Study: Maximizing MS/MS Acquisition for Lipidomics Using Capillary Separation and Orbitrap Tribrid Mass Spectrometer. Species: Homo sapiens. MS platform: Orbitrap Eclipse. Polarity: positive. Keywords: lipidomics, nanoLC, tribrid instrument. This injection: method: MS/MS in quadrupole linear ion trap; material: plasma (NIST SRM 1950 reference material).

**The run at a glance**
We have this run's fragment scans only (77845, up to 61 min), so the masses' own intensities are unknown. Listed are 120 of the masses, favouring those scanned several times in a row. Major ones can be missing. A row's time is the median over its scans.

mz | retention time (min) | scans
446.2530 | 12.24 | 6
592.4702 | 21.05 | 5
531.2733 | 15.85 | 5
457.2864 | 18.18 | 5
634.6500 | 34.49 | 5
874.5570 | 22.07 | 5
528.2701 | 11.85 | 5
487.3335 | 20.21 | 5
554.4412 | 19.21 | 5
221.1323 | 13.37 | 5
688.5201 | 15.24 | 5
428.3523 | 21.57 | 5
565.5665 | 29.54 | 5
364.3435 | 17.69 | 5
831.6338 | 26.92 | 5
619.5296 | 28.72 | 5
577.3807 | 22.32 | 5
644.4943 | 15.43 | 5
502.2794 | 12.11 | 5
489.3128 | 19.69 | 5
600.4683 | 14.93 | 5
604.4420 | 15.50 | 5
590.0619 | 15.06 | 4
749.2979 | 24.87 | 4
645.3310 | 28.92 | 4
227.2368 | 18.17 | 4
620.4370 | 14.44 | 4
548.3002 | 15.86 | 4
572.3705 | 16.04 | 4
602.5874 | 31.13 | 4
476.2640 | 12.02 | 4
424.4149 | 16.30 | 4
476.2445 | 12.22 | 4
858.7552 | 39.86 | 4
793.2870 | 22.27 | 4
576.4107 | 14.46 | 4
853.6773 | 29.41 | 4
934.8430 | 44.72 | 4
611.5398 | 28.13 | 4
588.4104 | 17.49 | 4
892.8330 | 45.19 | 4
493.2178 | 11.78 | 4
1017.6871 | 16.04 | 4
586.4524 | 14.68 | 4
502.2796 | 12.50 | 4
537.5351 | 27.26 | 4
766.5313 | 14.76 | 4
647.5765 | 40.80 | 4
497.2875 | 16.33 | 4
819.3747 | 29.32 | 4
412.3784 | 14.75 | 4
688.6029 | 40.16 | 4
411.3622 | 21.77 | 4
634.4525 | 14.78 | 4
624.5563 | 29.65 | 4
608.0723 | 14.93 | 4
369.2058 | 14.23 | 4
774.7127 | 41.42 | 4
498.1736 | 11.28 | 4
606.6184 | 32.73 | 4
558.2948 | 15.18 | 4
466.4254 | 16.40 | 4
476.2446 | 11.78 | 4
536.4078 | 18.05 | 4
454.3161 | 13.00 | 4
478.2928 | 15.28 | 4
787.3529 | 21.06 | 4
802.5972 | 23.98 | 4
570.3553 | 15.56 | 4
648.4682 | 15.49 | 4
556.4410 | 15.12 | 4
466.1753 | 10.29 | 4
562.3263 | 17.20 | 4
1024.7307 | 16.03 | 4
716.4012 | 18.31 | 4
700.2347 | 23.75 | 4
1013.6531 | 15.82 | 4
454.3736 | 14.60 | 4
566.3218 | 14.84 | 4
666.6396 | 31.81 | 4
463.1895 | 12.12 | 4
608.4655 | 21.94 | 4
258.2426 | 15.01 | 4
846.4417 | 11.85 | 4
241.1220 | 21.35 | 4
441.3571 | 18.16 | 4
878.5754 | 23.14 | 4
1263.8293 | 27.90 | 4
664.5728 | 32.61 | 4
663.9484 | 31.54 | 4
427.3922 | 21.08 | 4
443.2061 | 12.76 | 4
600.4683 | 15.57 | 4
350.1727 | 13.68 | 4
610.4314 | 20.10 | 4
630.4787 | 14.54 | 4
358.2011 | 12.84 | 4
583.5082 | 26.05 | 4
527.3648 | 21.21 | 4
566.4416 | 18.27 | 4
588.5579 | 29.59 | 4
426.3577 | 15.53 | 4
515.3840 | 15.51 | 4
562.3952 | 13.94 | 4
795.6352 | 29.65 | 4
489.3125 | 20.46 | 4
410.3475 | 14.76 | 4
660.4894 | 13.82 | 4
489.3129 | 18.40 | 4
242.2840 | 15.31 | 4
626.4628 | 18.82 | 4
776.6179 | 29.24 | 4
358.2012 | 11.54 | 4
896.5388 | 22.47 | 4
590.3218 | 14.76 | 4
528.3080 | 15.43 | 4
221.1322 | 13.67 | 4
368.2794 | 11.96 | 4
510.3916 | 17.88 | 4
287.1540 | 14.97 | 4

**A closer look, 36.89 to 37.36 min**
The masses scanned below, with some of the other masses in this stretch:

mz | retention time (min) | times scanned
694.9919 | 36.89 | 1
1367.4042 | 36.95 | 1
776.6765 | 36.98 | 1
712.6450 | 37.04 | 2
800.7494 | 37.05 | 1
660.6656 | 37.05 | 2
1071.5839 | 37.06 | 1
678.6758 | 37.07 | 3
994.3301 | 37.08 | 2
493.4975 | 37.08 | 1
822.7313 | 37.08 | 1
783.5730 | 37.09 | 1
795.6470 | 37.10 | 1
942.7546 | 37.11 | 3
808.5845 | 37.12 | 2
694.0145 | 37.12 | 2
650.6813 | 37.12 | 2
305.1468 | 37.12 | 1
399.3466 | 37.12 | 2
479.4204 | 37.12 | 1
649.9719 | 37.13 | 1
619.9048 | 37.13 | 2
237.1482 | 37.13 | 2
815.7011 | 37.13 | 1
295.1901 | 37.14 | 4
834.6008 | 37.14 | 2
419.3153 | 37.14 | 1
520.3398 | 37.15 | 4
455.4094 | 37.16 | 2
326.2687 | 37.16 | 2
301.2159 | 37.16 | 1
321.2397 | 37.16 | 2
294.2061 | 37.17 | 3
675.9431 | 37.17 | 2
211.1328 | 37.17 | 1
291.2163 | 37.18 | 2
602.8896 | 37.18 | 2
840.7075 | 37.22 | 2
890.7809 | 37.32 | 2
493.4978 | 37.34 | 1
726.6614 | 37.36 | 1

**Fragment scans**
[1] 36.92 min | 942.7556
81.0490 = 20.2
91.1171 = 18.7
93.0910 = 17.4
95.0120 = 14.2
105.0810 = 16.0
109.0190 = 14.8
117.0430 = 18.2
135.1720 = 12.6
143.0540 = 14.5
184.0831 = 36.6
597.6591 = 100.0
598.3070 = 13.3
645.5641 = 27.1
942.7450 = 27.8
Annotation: Tentative composition C61H100NO6+.

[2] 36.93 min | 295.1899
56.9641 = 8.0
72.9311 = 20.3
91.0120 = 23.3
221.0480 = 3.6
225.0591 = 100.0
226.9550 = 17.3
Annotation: Reads as siloxane background ion. A better scan would help confirm this.

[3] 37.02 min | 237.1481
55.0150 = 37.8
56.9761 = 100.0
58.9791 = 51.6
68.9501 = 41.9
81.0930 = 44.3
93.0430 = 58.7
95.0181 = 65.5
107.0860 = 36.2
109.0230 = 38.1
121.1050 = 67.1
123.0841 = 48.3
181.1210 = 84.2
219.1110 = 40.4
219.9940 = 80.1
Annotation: No confident match or formula.

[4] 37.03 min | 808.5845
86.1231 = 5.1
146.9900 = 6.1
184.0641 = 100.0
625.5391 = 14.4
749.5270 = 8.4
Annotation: Tentative composition C46H83NO8P+.

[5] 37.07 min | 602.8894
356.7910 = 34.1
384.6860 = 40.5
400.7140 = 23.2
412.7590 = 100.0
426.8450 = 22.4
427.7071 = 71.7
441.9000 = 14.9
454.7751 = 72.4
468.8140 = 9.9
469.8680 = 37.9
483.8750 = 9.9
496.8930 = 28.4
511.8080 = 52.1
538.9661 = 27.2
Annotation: Reads as inorganic or metal-containing ion.

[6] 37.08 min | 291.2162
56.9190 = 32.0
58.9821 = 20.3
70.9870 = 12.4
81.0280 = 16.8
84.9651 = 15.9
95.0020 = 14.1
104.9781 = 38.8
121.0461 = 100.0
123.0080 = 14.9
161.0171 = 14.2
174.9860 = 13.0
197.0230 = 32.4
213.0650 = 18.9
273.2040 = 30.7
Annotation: Mass differences fit H2O to 273.2040.

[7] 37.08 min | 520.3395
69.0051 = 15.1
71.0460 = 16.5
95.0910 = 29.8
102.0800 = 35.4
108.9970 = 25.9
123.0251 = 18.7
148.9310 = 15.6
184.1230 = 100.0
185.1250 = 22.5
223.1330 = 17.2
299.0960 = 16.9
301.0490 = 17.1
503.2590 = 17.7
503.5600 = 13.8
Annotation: Composition C26H51NO7P+; not identified further. A better scan would help confirm this. Much of the strong signal is not assigned to this ion.

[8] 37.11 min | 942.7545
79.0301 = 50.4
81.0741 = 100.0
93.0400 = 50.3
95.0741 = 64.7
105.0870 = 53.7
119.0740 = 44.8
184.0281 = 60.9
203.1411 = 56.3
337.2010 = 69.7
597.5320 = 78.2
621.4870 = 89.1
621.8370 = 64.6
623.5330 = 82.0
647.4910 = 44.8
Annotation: Tentative composition C61H100NO6+. Much of the strong signal is not assigned to this ion.

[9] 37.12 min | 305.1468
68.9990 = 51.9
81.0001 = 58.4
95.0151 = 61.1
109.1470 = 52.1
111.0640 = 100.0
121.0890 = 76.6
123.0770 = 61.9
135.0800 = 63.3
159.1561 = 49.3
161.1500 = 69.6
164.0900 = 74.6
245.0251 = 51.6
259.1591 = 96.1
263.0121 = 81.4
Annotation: Tentative composition C14H22N2NaO4+. This ion alone may not settle the call. Much of the strong signal is not assigned to this ion.

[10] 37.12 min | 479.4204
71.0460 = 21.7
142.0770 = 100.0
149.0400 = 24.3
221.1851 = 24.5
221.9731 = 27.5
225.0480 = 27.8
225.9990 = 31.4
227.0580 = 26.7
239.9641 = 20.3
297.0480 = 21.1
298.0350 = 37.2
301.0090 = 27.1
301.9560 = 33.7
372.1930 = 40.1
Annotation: Tentative composition C29H55N2O3+. Much of the strong signal is not assigned to this ion.

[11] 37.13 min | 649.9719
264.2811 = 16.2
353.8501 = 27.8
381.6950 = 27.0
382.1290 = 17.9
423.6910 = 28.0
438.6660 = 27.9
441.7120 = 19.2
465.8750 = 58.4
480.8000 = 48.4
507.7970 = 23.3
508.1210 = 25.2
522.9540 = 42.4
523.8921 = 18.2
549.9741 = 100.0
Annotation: Reads as inorganic or metal-containing ion.

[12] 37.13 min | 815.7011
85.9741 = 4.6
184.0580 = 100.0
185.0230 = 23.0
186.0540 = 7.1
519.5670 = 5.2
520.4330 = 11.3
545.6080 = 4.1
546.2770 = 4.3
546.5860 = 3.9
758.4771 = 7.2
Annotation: Tentative composition C47H96N2O6P+. Much of the strong signal is not assigned to this ion.

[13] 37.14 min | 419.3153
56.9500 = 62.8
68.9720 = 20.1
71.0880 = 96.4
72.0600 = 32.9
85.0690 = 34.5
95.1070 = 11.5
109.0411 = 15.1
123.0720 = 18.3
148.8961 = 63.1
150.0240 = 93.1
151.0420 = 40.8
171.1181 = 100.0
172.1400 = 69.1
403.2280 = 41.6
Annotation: Tentative composition C26H43O4+. Much of the strong signal is not assigned to this ion.

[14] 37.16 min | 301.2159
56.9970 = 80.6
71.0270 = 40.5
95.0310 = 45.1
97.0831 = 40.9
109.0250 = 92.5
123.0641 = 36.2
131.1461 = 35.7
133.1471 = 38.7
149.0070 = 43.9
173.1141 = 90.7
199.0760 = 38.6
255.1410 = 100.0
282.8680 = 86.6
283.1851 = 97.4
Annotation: Not annotated.

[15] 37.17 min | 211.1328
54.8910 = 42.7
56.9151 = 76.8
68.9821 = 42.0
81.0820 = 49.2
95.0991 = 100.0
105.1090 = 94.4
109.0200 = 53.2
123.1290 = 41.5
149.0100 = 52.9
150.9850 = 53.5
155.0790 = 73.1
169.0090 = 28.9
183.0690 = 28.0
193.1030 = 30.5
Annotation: Tentative composition C12H19O3+.

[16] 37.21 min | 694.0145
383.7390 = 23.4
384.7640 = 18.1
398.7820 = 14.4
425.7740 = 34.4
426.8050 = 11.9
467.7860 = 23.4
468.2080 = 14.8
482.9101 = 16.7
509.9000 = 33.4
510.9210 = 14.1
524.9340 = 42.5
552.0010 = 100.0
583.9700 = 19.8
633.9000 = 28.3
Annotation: Reads as inorganic or metal-containing ion.

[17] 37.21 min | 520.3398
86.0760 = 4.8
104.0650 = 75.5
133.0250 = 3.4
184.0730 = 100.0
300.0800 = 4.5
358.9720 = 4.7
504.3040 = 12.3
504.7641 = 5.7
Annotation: A weak lead: LPC 18:2, C26H50NO7P, [M+H]+.
Assigned peaks:
184.0730 C5H15NO4P+

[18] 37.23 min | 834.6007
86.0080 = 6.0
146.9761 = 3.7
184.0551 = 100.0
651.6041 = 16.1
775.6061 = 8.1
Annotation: Tentative composition C48H85NO8P+. A better scan would help confirm this. Much of the strong signal is not assigned to this ion.

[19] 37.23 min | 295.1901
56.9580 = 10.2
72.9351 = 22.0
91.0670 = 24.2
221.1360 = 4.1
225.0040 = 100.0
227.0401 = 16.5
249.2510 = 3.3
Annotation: Reads as siloxane background ion. A better scan would help confirm this.

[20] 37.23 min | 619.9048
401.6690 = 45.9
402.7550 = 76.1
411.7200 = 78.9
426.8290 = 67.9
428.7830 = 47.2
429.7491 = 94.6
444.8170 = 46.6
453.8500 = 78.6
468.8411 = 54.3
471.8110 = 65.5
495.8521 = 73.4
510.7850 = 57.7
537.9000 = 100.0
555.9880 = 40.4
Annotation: Reads as inorganic or metal-containing ion.

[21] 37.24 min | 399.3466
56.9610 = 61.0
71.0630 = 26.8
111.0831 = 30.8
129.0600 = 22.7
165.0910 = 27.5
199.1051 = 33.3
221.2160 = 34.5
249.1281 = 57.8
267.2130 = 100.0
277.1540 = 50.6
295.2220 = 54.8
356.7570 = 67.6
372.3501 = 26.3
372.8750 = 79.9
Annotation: Tentative composition C24H47O4+. Much of the strong signal is not assigned to this ion.

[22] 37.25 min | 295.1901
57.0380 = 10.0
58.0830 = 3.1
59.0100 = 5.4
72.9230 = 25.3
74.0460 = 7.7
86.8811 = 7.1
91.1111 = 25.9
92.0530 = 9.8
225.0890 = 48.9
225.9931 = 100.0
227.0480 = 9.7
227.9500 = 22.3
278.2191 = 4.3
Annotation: Reads as siloxane background ion. A better scan would help confirm this.

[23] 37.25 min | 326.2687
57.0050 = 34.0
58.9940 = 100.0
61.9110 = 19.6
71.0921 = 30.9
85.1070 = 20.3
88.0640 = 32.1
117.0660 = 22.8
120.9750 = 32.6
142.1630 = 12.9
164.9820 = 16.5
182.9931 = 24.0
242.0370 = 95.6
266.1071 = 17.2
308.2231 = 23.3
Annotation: Tentative composition C19H36NO3+. Much of the strong signal is not assigned to this ion.

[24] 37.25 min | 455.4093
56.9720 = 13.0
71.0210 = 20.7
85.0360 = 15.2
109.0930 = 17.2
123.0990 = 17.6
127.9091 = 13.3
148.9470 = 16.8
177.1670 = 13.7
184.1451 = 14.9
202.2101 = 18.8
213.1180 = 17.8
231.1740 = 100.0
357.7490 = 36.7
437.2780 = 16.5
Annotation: Tentative composition C28H55O4+.

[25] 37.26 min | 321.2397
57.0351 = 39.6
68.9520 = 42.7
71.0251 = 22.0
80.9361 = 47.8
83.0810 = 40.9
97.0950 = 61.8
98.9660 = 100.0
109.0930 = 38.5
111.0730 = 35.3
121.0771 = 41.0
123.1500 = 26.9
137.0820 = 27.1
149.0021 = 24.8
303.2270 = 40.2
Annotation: Unknown.

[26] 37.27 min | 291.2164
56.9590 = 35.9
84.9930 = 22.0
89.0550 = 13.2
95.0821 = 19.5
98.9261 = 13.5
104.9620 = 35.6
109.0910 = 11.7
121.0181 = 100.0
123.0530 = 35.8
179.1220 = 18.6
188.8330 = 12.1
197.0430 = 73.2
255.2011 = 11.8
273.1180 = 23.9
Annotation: Unknown.

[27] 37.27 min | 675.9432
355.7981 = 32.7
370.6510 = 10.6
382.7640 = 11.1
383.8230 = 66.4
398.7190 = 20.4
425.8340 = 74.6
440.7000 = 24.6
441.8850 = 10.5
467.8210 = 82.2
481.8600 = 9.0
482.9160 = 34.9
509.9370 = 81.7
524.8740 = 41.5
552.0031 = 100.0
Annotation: Reads as inorganic or metal-containing ion.

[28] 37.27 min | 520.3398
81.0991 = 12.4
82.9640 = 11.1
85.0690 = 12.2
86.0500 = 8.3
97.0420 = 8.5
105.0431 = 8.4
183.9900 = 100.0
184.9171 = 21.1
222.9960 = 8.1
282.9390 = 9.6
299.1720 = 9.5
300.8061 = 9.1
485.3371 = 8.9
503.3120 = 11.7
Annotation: Composition C26H51NO7P+; not identified further. A better scan would help confirm this. Much of the strong signal is not assigned to this ion.

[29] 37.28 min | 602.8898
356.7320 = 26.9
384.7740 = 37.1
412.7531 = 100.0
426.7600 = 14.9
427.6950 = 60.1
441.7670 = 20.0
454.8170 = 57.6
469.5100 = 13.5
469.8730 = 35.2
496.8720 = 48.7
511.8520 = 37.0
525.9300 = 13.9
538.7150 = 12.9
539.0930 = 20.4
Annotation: Reads as inorganic or metal-containing ion.

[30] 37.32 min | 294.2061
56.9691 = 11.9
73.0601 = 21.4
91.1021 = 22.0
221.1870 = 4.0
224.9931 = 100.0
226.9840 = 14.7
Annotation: Tentative composition C17H28NO3+. Much of the strong signal is not assigned to this ion.

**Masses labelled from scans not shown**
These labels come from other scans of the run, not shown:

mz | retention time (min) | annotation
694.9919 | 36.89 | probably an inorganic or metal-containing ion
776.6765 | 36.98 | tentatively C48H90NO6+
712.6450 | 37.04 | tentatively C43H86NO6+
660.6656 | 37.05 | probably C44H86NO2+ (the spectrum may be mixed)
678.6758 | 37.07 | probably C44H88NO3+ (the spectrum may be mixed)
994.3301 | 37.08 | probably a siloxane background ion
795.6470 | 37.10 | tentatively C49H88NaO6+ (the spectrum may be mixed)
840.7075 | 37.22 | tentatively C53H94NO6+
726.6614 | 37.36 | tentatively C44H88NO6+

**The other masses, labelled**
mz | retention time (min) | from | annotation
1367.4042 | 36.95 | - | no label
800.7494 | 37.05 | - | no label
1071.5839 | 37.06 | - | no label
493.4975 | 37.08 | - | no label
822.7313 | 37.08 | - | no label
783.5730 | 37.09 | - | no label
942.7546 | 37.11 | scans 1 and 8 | tentatively C61H100NO6+
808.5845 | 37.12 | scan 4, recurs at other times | tentatively C46H83NO8P+ (perhaps background, or a peak's tail)
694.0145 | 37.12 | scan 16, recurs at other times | probably an inorganic or metal-containing ion (perhaps background, or a peak's tail)
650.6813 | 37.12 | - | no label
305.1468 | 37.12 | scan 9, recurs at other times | tentatively C14H22N2NaO4+ (the spectrum may be mixed) (perhaps background, or a peak's tail)
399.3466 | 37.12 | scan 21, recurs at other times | tentatively C24H47O4+ (the spectrum may be mixed) (perhaps background, or a peak's tail)
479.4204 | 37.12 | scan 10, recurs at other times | tentatively C29H55N2O3+ (the spectrum may be mixed) (perhaps background, or a peak's tail)
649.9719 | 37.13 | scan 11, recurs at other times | probably an inorganic or metal-containing ion (perhaps background, or a peak's tail)
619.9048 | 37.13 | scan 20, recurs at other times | probably an inorganic or metal-containing ion (perhaps background, or a peak's tail)
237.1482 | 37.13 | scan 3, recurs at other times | no label (perhaps background, or a peak's tail)
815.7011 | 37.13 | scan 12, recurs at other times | tentatively C47H96N2O6P+ (the spectrum may be mixed) (perhaps background, or a peak's tail)
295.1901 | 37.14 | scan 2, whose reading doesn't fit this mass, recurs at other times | no label (perhaps background, or a peak's tail)
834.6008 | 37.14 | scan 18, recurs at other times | tentatively C48H85NO8P+ (the spectrum may be mixed) (perhaps background, or a peak's tail)
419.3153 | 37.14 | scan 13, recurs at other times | tentatively C26H43O4+ (the spectrum may be mixed) (perhaps background, or a peak's tail)
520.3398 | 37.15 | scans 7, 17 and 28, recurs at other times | tentatively LPC 18:2, C26H50NO7P [M+H]+ (perhaps background, or a peak's tail)
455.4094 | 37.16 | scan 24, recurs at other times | tentatively C28H55O4+ (perhaps background, or a peak's tail)
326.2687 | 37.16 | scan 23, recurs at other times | tentatively C19H36NO3+ (the spectrum may be mixed) (perhaps background, or a peak's tail)
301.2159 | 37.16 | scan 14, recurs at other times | no label (perhaps background, or a peak's tail)
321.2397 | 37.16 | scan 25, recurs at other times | no label (perhaps background, or a peak's tail)
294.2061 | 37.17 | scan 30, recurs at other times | tentatively C17H28NO3+ (the spectrum may be mixed) (perhaps background, or a peak's tail)
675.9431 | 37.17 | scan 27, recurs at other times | probably an inorganic or metal-containing ion (perhaps background, or a peak's tail)
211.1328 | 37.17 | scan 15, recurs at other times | tentatively C12H19O3+ (perhaps background, or a peak's tail)
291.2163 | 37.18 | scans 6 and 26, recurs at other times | no label (perhaps background, or a peak's tail)
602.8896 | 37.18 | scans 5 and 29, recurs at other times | probably an inorganic or metal-containing ion (perhaps background, or a peak's tail)
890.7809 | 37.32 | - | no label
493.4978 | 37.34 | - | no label